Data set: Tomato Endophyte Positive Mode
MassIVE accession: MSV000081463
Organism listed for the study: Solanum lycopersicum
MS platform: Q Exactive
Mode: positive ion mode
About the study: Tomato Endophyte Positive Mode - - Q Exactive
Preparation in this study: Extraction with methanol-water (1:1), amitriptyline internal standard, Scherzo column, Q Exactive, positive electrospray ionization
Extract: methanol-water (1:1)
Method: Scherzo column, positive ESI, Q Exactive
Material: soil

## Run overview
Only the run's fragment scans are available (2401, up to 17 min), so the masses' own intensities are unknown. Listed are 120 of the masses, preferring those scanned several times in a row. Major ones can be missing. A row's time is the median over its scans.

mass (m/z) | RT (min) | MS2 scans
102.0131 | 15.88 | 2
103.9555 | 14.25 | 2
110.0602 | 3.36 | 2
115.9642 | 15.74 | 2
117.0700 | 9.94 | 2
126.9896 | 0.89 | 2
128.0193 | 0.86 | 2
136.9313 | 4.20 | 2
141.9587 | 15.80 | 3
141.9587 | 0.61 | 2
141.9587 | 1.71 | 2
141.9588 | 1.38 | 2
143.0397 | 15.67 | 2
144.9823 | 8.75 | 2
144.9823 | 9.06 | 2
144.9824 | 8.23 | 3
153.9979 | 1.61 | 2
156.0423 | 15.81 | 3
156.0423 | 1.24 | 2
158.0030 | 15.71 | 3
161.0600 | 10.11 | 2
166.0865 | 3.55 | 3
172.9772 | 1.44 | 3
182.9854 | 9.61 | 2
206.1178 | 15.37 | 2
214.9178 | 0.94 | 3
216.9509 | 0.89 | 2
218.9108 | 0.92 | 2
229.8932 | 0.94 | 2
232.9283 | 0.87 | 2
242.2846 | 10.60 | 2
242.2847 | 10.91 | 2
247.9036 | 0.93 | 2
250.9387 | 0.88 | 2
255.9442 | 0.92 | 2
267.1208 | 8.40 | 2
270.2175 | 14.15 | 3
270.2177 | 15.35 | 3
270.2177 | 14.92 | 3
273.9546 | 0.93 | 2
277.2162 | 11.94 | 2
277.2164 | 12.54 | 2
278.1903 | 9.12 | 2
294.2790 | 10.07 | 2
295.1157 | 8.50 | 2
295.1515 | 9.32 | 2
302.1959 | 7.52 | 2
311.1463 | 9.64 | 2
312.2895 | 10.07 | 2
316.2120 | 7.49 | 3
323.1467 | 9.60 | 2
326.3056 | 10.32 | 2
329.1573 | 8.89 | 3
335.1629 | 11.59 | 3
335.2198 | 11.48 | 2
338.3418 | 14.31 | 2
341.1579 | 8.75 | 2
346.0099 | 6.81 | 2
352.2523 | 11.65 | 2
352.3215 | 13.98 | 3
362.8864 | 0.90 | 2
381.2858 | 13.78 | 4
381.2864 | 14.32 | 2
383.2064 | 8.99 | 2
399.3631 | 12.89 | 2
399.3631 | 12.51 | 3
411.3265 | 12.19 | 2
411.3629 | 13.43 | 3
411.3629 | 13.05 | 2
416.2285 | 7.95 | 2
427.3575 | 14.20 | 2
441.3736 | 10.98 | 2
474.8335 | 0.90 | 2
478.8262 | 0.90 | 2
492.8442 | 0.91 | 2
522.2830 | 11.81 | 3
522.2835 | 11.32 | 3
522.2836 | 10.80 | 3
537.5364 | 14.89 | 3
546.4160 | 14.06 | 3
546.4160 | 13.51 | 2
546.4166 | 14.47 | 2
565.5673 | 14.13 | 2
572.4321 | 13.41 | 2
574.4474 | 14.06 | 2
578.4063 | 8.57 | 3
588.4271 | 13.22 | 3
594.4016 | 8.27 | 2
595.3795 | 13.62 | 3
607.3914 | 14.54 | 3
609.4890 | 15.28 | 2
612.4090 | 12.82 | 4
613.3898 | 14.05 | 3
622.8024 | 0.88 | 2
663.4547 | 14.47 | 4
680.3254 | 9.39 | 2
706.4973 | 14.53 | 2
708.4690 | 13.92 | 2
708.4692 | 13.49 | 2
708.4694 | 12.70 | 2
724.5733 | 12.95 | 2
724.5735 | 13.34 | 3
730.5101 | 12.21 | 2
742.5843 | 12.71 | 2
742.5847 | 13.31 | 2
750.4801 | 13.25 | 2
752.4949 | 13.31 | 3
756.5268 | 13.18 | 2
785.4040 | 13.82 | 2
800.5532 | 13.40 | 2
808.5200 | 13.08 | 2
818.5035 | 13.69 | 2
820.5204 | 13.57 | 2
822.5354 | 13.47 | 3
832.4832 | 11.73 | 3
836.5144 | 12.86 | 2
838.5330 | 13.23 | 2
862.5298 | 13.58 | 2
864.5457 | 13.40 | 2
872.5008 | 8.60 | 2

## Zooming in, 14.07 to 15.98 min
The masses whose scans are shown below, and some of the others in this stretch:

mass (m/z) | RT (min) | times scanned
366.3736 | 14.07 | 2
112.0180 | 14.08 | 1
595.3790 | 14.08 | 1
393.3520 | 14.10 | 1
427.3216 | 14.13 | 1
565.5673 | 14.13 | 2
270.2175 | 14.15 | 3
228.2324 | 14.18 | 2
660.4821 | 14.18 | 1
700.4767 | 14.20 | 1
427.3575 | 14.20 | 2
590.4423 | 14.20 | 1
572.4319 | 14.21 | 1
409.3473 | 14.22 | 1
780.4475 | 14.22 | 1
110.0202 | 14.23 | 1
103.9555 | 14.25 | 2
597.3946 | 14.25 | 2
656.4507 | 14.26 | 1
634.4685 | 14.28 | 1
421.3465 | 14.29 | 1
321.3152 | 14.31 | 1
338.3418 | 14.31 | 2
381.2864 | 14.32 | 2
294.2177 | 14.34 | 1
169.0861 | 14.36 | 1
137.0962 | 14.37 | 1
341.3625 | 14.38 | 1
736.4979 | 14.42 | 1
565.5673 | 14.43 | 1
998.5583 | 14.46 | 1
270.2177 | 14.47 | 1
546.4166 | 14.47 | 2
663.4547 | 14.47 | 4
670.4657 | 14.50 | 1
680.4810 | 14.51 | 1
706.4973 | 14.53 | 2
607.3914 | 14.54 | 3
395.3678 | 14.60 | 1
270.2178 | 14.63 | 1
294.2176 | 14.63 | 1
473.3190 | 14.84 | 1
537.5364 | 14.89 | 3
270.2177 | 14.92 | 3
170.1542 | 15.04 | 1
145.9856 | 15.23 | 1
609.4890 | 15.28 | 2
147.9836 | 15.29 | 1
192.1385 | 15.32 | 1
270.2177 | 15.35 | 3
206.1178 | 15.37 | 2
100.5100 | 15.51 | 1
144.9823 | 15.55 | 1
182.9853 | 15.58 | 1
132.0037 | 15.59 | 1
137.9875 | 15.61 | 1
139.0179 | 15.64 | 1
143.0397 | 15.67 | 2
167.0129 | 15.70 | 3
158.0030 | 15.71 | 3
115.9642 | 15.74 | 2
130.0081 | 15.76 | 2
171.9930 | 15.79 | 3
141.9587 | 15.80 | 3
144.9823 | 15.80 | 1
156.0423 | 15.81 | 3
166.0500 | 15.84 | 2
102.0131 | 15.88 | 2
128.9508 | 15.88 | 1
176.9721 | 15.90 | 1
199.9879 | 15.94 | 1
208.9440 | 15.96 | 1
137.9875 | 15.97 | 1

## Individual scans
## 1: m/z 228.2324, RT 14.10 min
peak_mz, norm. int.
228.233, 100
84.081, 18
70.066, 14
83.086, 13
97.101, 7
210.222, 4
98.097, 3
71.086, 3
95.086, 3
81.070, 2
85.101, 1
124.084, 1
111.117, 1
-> Likely formula C14H29NO ([M+H]+, ion C14H30NO+).
Fragment ions: 228.233 precursor; 210.222 C14H28N+ (loss of H2O); 98.097 C6H12N+ (loss of C8H18O); 97.101 C7H13+ (loss of C7H17NO); 95.086 C7H11+; 85.101 C6H13+ (loss of C8H17NO); 84.081 C5H10N+ (loss of C9H20O); 83.086 C6H11+ (loss of C8H19NO); 81.070 C6H9+; 71.086 C5H11+ (loss of C9H19NO); 70.066 C4H8N+ (loss of C10H22O)
Possible structures for C14H29NO [M+H]+ (probability): N-tetradecylidenehydroxylamine, CCCCCCCCCCCCCC=NO 15%; none of these 85%

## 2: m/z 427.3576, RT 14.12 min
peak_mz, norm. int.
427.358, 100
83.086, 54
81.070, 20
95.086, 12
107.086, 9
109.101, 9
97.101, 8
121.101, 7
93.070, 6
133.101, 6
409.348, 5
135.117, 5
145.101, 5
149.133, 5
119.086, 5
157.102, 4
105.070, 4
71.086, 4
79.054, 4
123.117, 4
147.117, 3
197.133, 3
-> Likely formula C29H46O2 ([M+H]+, ion C29H47O2+). Likely class: Steroids and steroid derivatives.
Fragment ions: 427.358 precursor; 409.348 C29H45O+ (loss of H2O); 197.133 C15H17+; 157.102 C12H13+; 149.133 C11H17+; 147.117 C11H15+; 145.101 C11H13+; 135.117 C10H15+; 133.101 C10H13+; 123.117 C9H15+; 121.101 C9H13+; 119.086 C9H11+; 109.101 C8H13+; 107.086 C8H11+; 105.070 C8H9+; 97.101 C7H13+; 95.086 C7H11+; 93.070 C7H9+; 83.086 C6H11+; 81.070 C6H9+; 79.054 C6H7+; 71.086 C5H11+
Possible structures for C29H46O2 [M+H]+ (probability): Stigmast-4-ene-3,6-dione, CCC(CCC(C)C1CCC2C3CC(=O)C4=CC(=O)CCC4(C)C3CCC12C)C(C)C 36%; CCC(CCC(C)C1CCC2(C)C1CCC1C2CC(=O)C2=CC(=O)CCC21C)C(C)C 8%; none of these 56%

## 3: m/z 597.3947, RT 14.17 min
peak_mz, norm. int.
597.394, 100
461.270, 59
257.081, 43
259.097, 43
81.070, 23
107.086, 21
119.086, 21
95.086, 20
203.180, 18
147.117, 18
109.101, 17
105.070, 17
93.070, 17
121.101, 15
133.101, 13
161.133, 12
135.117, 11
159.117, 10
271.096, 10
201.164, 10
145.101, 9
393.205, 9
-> Composition C40H53O4+; not identified further. Likely class: Prenol lipids.
Fragment ions: 597.394 precursor; 461.270 C30H37O4+ (loss of C10H16); 393.205 C25H29O4+; 271.096 C16H15O4+; 259.097 C15H15O4+; 257.081 C15H13O4+; 203.180 C15H23+; 201.164 C15H21+; 161.133 C12H17+; 159.117 C12H15+; 147.117 C11H15+; 145.101 C11H13+; 135.117 C10H15+; 133.101 C10H13+; 121.101 C9H13+; 119.086 C9H11+; 109.101 C8H13+; 107.086 C8H11+; 105.070 C8H9+; 95.086 C7H11+; 93.070 C7H9+; 81.070 C6H9+

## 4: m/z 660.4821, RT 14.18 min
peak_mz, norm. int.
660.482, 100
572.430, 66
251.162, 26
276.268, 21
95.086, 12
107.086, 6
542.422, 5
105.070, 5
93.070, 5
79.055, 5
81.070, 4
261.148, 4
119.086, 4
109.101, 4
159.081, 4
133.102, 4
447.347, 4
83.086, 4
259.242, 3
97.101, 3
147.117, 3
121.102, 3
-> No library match. No formula scored well. Low-mass fragments fit 133.102 C10H13+, 119.086 C9H11+, 109.101 C8H13+, 107.086 C8H11+, 105.070 C8H9+, 95.086 C7H11+, 93.070 C7H9+, 83.086 C6H11+, 81.070 C6H9+, 79.055 C6H7+.

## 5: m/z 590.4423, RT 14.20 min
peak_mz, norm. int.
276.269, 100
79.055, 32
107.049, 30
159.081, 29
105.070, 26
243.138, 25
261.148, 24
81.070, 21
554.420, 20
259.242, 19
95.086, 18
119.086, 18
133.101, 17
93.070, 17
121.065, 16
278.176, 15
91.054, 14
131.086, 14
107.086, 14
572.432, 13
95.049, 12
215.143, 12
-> Tentatively the lipid Cer 35:6;O5 (C35H59NO6, [M+H]+).
Fragment ions: 572.432 C35H58NO5+ (loss of H2O); 554.420 C35H56NO4+ (loss of 2 H2O); 278.176 C16H24NO3+; 276.269 C19H34N+; 261.148 C16H21O3+; 259.242 C19H31+; 243.138 C16H19O2+; 215.143 C15H19O+; 159.081 C11H11O+; 133.101 C10H13+; 131.086 C10H11+; 121.065 C8H9O+; 119.086 C9H11+; 107.086 C8H11+; 107.049 C7H7O+; 105.070 C8H9+; 95.086 C7H11+; 95.049 C6H7O+; 93.070 C7H9+; 91.054 C7H7+; 81.070 C6H9+; 79.055 C6H7+

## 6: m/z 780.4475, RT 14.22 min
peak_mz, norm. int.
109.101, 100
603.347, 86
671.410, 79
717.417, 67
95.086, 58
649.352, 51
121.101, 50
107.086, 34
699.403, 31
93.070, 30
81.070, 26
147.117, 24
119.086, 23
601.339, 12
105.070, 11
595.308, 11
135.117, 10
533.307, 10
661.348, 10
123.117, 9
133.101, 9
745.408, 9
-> Ion formula probably C48H62NO8+.
Fragment ions: 745.408 C48H57O7+ (loss of H2O + NH3); 717.417 C47H57O6+ (loss of CH5NO2); 699.403 C47H55O5+; 671.410 C46H55O4+ (loss of C2H7NO4); 649.352 C42H49O6+ (loss of C6H13NO2); 603.347 C41H47O4+ (loss of C7H15NO4); 601.339 C37H47NO6+•; 595.308 C38H43O6+ (loss of C10H19NO2); 533.307 C37H41O3+; 147.117 C11H15+; 135.117 C10H15+; 133.101 C10H13+; 123.117 C9H15+; 121.101 C9H13+; 119.086 C9H11+; 109.101 C8H13+; 107.086 C8H11+; 105.070 C8H9+; 95.086 C7H11+; 93.070 C7H9+; 81.070 C6H9+

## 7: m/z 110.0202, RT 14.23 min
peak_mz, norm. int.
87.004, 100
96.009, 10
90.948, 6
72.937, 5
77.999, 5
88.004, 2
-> Reads as inorganic or metal-containing ion.

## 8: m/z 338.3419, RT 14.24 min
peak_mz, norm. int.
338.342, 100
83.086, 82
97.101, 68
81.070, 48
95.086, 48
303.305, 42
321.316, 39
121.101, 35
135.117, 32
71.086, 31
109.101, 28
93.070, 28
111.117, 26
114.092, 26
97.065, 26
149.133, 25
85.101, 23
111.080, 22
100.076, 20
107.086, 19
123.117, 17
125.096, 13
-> Likely formula C22H43NO ([M+H]+, ion C22H44NO+). Likely class: Fatty Acyls.
Fragment ions: 338.342 precursor; 321.316 C22H41O+ (loss of NH3); 303.305 C22H39+ (loss of H2O + NH3); 149.133 C11H17+; 135.117 C10H15+; 125.096 C8H13O+; 123.117 C9H15+; 121.101 C9H13+; 114.092 C6H12NO+; 111.117 C8H15+; 111.080 C7H11O+; 109.101 C8H13+; 107.086 C8H11+; 100.076 C5H10NO+; 97.101 C7H13+; 97.065 C6H9O+; 95.086 C7H11+; 93.070 C7H9+; 85.101 C6H13+; 83.086 C6H11+; 81.070 C6H9+; 71.086 C5H11+

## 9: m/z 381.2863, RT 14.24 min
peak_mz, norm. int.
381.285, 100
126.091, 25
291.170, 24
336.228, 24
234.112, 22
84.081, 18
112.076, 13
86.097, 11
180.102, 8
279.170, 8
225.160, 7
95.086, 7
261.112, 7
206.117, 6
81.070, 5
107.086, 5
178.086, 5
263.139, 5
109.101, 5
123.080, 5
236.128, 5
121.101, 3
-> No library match. Formula candidates: C20H37N4O3+ 0.09. Precursor loses C2H7N to 336.228. Low-mass fragments fit 121.101 C9H13+, 109.101 C8H13+, 107.086 C8H11+, 95.086 C7H11+, 86.097 C5H12N+, 84.081 C5H10N+, 81.070 C6H9+. Possible markers: 86.097 (leucine or isoleucine immonium), 84.081 (lysine or pipecolate immonium).

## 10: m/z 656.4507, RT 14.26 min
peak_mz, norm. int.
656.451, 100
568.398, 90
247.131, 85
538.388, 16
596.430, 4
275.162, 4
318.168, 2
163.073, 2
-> Ion formula probably C37H63NNaO7+. This ion alone may not settle the call.
Fragment ions: 656.451 precursor; 596.430 C35H59NNaO5+ (loss of C2H4O2); 247.131 C13H20NaO3+

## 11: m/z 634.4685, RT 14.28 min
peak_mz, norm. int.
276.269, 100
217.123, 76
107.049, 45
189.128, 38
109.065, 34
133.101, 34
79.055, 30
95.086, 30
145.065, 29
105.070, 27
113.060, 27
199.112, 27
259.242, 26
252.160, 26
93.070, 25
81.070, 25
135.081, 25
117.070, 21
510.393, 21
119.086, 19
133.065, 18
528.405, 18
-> Ion formula probably C37H64NO7+.
Fragment ions: 528.405 C33H54NO4+ (loss of C4H10O3); 510.393 C30H54O6+•; 276.269 C19H34N+; 259.242 C19H31+; 252.160 C14H22NO3+; 217.123 C14H17O2+; 199.112 C14H15O+; 189.128 C13H17O+; 145.065 C10H9O+; 135.081 C9H11O+; 133.101 C10H13+; 133.065 C9H9O+; 119.086 C9H11+; 117.070 C9H9+; 113.060 C6H9O2+; 109.065 C7H9O+; 107.049 C7H7O+; 105.070 C8H9+; 95.086 C7H11+; 93.070 C7H9+; 81.070 C6H9+; 79.055 C6H7+

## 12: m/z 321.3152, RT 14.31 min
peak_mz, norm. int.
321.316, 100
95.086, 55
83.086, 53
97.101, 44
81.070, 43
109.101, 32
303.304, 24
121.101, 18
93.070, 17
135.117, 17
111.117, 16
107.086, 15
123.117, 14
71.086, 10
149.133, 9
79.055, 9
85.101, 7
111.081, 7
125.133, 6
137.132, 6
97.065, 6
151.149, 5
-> Elutes with scan 8, and the two masses fit one molecule, C22H43NO, as [M+H]+ there and [M+H-NH3]+ here. That would make the ion C22H41O+.
Fragment ions: 321.316 precursor; 303.304 C22H39+ (loss of H2O); 151.149 C11H19+ (loss of C11H22O); 149.133 C11H17+ (loss of C11H24O); 137.132 C10H17+ (loss of C12H24O); 135.117 C10H15+ (loss of C12H26O); 125.133 C9H17+ (loss of C13H24O); 123.117 C9H15+ (loss of C13H26O); 121.101 C9H13+; 111.117 C8H15+; 111.081 C7H11O+; 109.101 C8H13+; 107.086 C8H11+; 97.101 C7H13+; 97.065 C6H9O+; 95.086 C7H11+; 93.070 C7H9+; 85.101 C6H13+; 83.086 C6H11+; 81.070 C6H9+; 79.055 C6H7+; 71.086 C5H11+

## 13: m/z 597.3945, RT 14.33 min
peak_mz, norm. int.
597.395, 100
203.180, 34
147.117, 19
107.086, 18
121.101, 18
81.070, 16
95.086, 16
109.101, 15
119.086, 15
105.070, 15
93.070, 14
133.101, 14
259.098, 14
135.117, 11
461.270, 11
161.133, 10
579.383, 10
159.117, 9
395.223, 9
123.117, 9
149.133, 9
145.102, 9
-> Ion formula probably C40H53O4+.
Fragment ions: 597.395 precursor; 579.383 C40H51O3+ (loss of H2O); 461.270 C30H37O4+ (loss of C10H16); 395.223 C25H31O4+; 259.098 C15H15O4+; 203.180 C15H23+; 161.133 C12H17+; 159.117 C12H15+; 149.133 C11H17+; 147.117 C11H15+; 145.102 C11H13+; 135.117 C10H15+; 133.101 C10H13+; 123.117 C9H15+; 121.101 C9H13+; 119.086 C9H11+; 109.101 C8H13+; 107.086 C8H11+; 105.070 C8H9+; 95.086 C7H11+; 93.070 C7H9+; 81.070 C6H9+

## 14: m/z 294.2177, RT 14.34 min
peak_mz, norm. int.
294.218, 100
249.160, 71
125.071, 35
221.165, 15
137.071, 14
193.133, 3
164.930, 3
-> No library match. Formula candidates: C16H28N3O2+ 0.77. If right, neutral C16H27N3O2, [M+H]+. If C16H28N3O2+: assigned product ions: 249.160 C14H21N2O2+, 221.165 C13H21N2O+, 193.133 C11H17N2O+, 137.071 C7H9N2O+, 125.071 C6H9N2O+. Precursor loses C2H7N to 249.160.

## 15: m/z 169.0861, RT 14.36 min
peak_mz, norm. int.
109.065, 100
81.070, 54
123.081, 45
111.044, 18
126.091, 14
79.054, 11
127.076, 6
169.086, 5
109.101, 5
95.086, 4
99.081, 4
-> Likely formula C9H12O3 ([M+H]+, ion C9H13O3+).
Fragment ions: 169.086 precursor; 127.076 C7H11O2+ (loss of C2H2O); 123.081 C8H11O+ (loss of CH2O2); 111.044 C6H7O2+ (loss of C3H6O); 109.065 C7H9O+ (loss of C2H4O2); 95.086 C7H11+ (loss of C2H2O3); 81.070 C6H9+ (loss of C3H4O3); 79.054 C6H7+ (loss of C3H6O3)
Possible structures for C9H12O3 [M+H]+ (probability): 3-methyl-2-(3-oxobutyl)-2H-furan-5-one, CC(=O)CCC1OC(=O)C=C1C 40%; 3,5-dimethyl-5-(2-oxopropyl)furan-2-one, CC(=O)CC1(C)C=C(C)C(=O)O1 10%; CC(=O)CCC1=C(C)COC1=O (in silico) 5%; none of these 45%

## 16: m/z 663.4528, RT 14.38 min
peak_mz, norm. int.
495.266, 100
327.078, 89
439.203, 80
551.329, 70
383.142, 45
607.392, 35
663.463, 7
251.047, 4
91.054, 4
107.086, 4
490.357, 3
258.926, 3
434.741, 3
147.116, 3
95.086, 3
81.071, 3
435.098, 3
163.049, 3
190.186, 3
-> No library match. Formula candidates: C42H64O4P+ 0.16. Precursor loses C4H8 to 607.392.

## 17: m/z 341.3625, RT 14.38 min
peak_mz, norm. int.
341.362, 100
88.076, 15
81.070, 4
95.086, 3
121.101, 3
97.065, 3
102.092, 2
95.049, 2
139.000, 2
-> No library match. No formula scored well. Low-mass fragments fit 121.101 C9H13+, 97.065 C6H9O+, 95.086 C7H11+, 88.076 C4H10NO+, 81.070 C6H9+.

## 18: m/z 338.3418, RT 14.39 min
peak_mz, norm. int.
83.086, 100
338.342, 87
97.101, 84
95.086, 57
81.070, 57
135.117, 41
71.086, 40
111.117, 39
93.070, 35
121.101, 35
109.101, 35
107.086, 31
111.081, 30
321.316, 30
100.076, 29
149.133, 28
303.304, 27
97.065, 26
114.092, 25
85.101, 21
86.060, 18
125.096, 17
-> Likely formula C22H43NO ([M+H]+, ion C22H44NO+).
Fragment ions: 338.342 precursor; 321.316 C22H41O+ (loss of NH3); 303.304 C22H39+ (loss of H2O + NH3); 149.133 C11H17+; 135.117 C10H15+; 125.096 C8H13O+; 121.101 C9H13+; 114.092 C6H12NO+; 111.117 C8H15+; 111.081 C7H11O+; 109.101 C8H13+; 107.086 C8H11+; 100.076 C5H10NO+; 97.101 C7H13+; 97.065 C6H9O+; 95.086 C7H11+; 93.070 C7H9+; 86.060 C4H8NO+; 85.101 C6H13+; 83.086 C6H11+; 81.070 C6H9+; 71.086 C5H11+

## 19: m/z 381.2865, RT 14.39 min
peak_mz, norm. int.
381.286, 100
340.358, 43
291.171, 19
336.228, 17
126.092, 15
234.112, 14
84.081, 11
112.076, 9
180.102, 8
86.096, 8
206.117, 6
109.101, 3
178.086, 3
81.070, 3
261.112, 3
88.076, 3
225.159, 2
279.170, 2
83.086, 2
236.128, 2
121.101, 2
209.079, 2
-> Ion formula probably C20H37N4O3+. A better scan would help confirm this.

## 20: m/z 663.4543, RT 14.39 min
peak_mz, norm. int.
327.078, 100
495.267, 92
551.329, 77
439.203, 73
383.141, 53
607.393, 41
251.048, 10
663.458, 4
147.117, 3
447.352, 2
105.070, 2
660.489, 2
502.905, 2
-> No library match. Formula candidates: C42H64O4P+ 0.18. Precursor loses C4H8 to 607.393.

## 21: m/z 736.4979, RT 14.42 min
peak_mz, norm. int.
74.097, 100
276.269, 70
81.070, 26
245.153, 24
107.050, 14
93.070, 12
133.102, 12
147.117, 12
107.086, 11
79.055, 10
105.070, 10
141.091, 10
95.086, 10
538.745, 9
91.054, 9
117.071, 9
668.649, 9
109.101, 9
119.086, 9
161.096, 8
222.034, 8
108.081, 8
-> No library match. Formula candidates: C41H70NO10+ 0.15. Low-mass fragments fit 147.117 C11H15+, 133.102 C10H13+, 119.086 C9H11+, 117.071 C9H9+, 109.101 C8H13+, 108.081 C7H10N+, 107.086 C8H11+, 105.070 C8H9+, 95.086 C7H11+, 93.070 C7H9+, 91.054 C7H7+, 81.070 C6H9+, 79.055 C6H7+, 74.097 C4H12N+.

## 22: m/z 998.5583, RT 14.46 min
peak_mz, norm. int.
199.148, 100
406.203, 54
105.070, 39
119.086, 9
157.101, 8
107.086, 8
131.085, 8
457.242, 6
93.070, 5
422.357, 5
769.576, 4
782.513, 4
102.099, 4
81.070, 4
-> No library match. No formula scored well. Low-mass fragments fit 157.101 C12H13+, 131.085 C10H11+, 119.086 C9H11+, 107.086 C8H11+, 105.070 C8H9+, 93.070 C7H9+.

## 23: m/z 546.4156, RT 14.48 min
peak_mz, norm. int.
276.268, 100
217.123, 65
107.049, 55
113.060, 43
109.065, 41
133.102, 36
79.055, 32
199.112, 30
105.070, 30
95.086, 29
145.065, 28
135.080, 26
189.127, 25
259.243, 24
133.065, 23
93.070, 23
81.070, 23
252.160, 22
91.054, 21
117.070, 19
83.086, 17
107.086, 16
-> Likely formula C33H55NO5 ([M+H]+, ion C33H56NO5+).
Fragment ions: 276.268 C19H34N+; 259.243 C19H31+; 252.160 C14H22NO3+; 217.123 C14H17O2+; 199.112 C14H15O+; 189.127 C13H17O+; 145.065 C10H9O+; 135.080 C9H11O+; 133.102 C10H13+; 133.065 C9H9O+; 117.070 C9H9+; 113.060 C6H9O2+; 109.065 C7H9O+; 107.086 C8H11+; 107.049 C7H7O+; 105.070 C8H9+; 95.086 C7H11+; 93.070 C7H9+; 91.054 C7H7+; 83.086 C6H11+; 81.070 C6H9+; 79.055 C6H7+

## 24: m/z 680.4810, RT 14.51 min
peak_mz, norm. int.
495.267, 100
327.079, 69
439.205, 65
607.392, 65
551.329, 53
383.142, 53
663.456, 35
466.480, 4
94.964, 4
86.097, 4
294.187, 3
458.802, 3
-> Likely Tris(2,4-di-tert-butylphenyl)phosphate, CC(C)(C)c1ccc(OP(=O)(Oc2ccc(C(C)(C)C)cc2C(C)(C)C)Oc2ccc(C(C)(C)C)cc2C(C)(C)C)c(C(C)(C)C)c1 (C42H63O4P, [M+NH4]+).
Fragment ions: 663.456 C42H64O4P+ (loss of NH3); 607.392 C38H56O4P+ (loss of C4H11N); 551.329 C34H48O4P+ (loss of C8H19N); 495.267 C30H40O4P+ (loss of C12H27N); 439.205 C26H32O4P+; 383.142 C22H24O4P+
Possible structures for C42H63O4P [M+NH4]+ (probability): Tris(2,4-di-tert-butylphenyl)phosphate, CC(C)(C)c1ccc(OP(=O)(Oc2ccc(C(C)(C)C)cc2C(C)(C)C)Oc2ccc(C(C)(C)C)cc2C(C)(C)C)c(C(C)(C)C)c1 83%; none of these 17%

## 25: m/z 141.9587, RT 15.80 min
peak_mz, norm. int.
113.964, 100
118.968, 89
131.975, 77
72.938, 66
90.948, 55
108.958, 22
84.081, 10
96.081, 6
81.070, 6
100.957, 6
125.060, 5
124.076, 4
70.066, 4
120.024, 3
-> Reads as inorganic or metal-containing ion.

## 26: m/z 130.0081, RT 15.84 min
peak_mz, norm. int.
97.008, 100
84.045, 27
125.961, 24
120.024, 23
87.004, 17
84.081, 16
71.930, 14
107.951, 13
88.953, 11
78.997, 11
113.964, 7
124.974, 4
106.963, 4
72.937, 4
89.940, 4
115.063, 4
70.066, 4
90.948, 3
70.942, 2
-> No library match. No formula scored well.

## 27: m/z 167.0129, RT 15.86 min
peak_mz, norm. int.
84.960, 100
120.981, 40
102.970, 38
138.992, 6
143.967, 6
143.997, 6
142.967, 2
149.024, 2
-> Reads as inorganic or metal-containing ion.

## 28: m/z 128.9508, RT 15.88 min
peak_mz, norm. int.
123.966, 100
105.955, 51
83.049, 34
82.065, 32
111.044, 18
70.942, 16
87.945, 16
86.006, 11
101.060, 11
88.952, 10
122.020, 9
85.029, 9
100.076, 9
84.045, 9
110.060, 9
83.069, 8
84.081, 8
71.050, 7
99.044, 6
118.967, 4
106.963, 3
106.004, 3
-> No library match. No formula scored well.

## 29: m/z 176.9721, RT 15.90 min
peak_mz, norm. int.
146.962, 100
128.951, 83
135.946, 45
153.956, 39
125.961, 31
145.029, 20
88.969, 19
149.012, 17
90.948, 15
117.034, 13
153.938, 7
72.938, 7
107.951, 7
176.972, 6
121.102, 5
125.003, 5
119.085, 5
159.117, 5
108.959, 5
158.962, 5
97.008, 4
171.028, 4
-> Reads as inorganic or metal-containing ion.

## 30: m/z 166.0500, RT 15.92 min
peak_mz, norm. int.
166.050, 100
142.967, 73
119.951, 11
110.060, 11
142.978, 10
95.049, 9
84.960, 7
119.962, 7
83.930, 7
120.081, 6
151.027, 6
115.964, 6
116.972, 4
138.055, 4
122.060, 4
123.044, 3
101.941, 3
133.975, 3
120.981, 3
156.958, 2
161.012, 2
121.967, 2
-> Likely formula C8H7NO3 ([M+H]+, ion C8H8NO3+).

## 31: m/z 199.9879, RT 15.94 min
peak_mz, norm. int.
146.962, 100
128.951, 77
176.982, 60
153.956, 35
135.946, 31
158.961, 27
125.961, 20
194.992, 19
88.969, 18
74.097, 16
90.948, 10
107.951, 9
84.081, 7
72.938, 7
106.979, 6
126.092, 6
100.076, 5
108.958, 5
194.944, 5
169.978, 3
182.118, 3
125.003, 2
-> Reads as inorganic or metal-containing ion.

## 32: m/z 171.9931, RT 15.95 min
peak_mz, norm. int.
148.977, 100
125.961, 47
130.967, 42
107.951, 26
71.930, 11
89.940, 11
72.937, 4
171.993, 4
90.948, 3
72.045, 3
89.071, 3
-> Reads as inorganic or metal-containing ion.

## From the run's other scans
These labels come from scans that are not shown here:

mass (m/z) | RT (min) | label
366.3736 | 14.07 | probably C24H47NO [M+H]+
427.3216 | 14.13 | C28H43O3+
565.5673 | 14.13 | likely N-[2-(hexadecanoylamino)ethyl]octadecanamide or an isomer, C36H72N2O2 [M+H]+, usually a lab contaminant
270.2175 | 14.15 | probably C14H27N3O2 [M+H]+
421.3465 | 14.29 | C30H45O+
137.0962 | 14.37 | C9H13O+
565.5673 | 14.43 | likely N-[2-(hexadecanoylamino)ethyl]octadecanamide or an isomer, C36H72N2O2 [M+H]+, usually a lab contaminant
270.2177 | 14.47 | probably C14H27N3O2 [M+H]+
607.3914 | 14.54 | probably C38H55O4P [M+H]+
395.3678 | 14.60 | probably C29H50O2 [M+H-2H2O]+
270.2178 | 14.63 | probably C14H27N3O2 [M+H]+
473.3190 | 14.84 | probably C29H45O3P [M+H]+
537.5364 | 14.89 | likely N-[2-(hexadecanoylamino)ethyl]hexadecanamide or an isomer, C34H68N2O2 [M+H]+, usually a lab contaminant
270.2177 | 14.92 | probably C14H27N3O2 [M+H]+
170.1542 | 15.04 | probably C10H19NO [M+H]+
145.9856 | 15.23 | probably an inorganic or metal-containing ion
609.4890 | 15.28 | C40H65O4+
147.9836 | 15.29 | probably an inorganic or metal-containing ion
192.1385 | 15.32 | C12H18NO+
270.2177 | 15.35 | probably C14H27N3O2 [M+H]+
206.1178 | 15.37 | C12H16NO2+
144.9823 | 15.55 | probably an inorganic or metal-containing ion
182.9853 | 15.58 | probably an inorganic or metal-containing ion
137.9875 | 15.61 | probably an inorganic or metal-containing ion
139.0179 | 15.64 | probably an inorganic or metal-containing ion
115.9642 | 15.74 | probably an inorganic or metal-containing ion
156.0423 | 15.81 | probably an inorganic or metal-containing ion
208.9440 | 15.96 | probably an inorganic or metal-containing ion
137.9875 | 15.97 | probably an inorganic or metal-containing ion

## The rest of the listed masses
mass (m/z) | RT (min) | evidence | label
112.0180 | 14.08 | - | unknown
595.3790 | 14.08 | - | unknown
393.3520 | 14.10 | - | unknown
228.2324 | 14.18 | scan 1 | probably C14H29NO [M+H]+
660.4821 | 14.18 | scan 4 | unknown
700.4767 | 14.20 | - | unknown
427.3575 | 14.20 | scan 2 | probably C29H46O2 [M+H]+
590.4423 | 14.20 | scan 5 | tentatively Cer 35:6;O5, C35H59NO6 [M+H]+
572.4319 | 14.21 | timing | probably [M+H-H2O]+ of the molecule that gives 590.4423 (tentatively Cer 35:6;O5)
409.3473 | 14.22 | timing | probably [M+H-H2O]+ of the molecule that gives 427.3575 (C29H46O2)
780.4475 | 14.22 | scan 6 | tentatively C48H62NO8+
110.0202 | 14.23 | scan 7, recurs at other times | probably an inorganic or metal-containing ion (perhaps background, or a peak's tail)
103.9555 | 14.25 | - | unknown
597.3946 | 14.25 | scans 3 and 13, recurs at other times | C40H53O4+ (perhaps background, or a peak's tail)
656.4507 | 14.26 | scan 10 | tentatively C37H63NNaO7+
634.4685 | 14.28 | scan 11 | tentatively C37H64NO7+
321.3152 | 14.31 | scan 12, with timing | probably [M+H-NH3]+ of the molecule that gives 338.3418 (C22H43NO)
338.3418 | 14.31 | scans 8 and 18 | probably C22H43NO [M+H]+
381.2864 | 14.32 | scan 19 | tentatively C20H37N4O3+
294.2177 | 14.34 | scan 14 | unknown
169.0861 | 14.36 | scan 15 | probably C9H12O3 [M+H]+
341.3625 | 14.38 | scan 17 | unknown
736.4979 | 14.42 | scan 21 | unknown
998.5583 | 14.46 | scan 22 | unknown
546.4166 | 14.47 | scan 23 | probably C33H55NO5 [M+H]+
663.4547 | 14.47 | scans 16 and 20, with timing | probably [M+H]+ of the molecule that gives 680.4810 (likely Tris(2,4-di-tert-butylphenyl)phosphate), usually a lab contaminant
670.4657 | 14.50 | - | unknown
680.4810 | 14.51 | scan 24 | likely Tris(2,4-di-tert-butylphenyl)phosphate, C42H63O4P [M+NH4]+, usually a lab contaminant
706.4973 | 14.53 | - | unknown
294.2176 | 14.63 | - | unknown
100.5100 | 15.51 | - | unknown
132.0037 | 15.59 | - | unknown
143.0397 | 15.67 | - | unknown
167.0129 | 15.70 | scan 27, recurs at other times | probably an inorganic or metal-containing ion (perhaps background, or a peak's tail)
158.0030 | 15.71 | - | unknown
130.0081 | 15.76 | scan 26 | unknown
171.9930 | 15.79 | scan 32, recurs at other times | probably an inorganic or metal-containing ion (perhaps background, or a peak's tail)
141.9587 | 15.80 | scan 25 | probably an inorganic or metal-containing ion
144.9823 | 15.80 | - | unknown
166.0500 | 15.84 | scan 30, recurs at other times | probably C8H7NO3 [M+H]+ (perhaps background, or a peak's tail)
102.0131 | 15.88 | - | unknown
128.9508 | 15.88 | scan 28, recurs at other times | unknown (perhaps background, or a peak's tail)
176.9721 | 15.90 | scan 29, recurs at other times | probably an inorganic or metal-containing ion (perhaps background, or a peak's tail)
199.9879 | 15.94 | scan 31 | probably an inorganic or metal-containing ion

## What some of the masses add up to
- At 14.20 min, 2 masses probably come from one molecule, C29H46O2: 427.3575 [M+H]+ and 409.3473 [M+H-H2O]+.
- At 14.20 min, 2 masses probably come from one molecule, tentatively Cer 35:6;O5 (C35H59NO6): 590.4423 [M+H]+ and 572.4319 [M+H-H2O]+.
- At 14.31 min, 2 masses probably come from one molecule, C22H43NO: 338.3418 [M+H]+ and 321.3152 [M+H-NH3]+.
- At 14.51 min, 2 masses probably come from one molecule, likely Tris(2,4-di-tert-butylphenyl)phosphate (C42H63O4P), usually a lab contaminant: 680.4810 [M+NH4]+ and 663.4547 [M+H]+.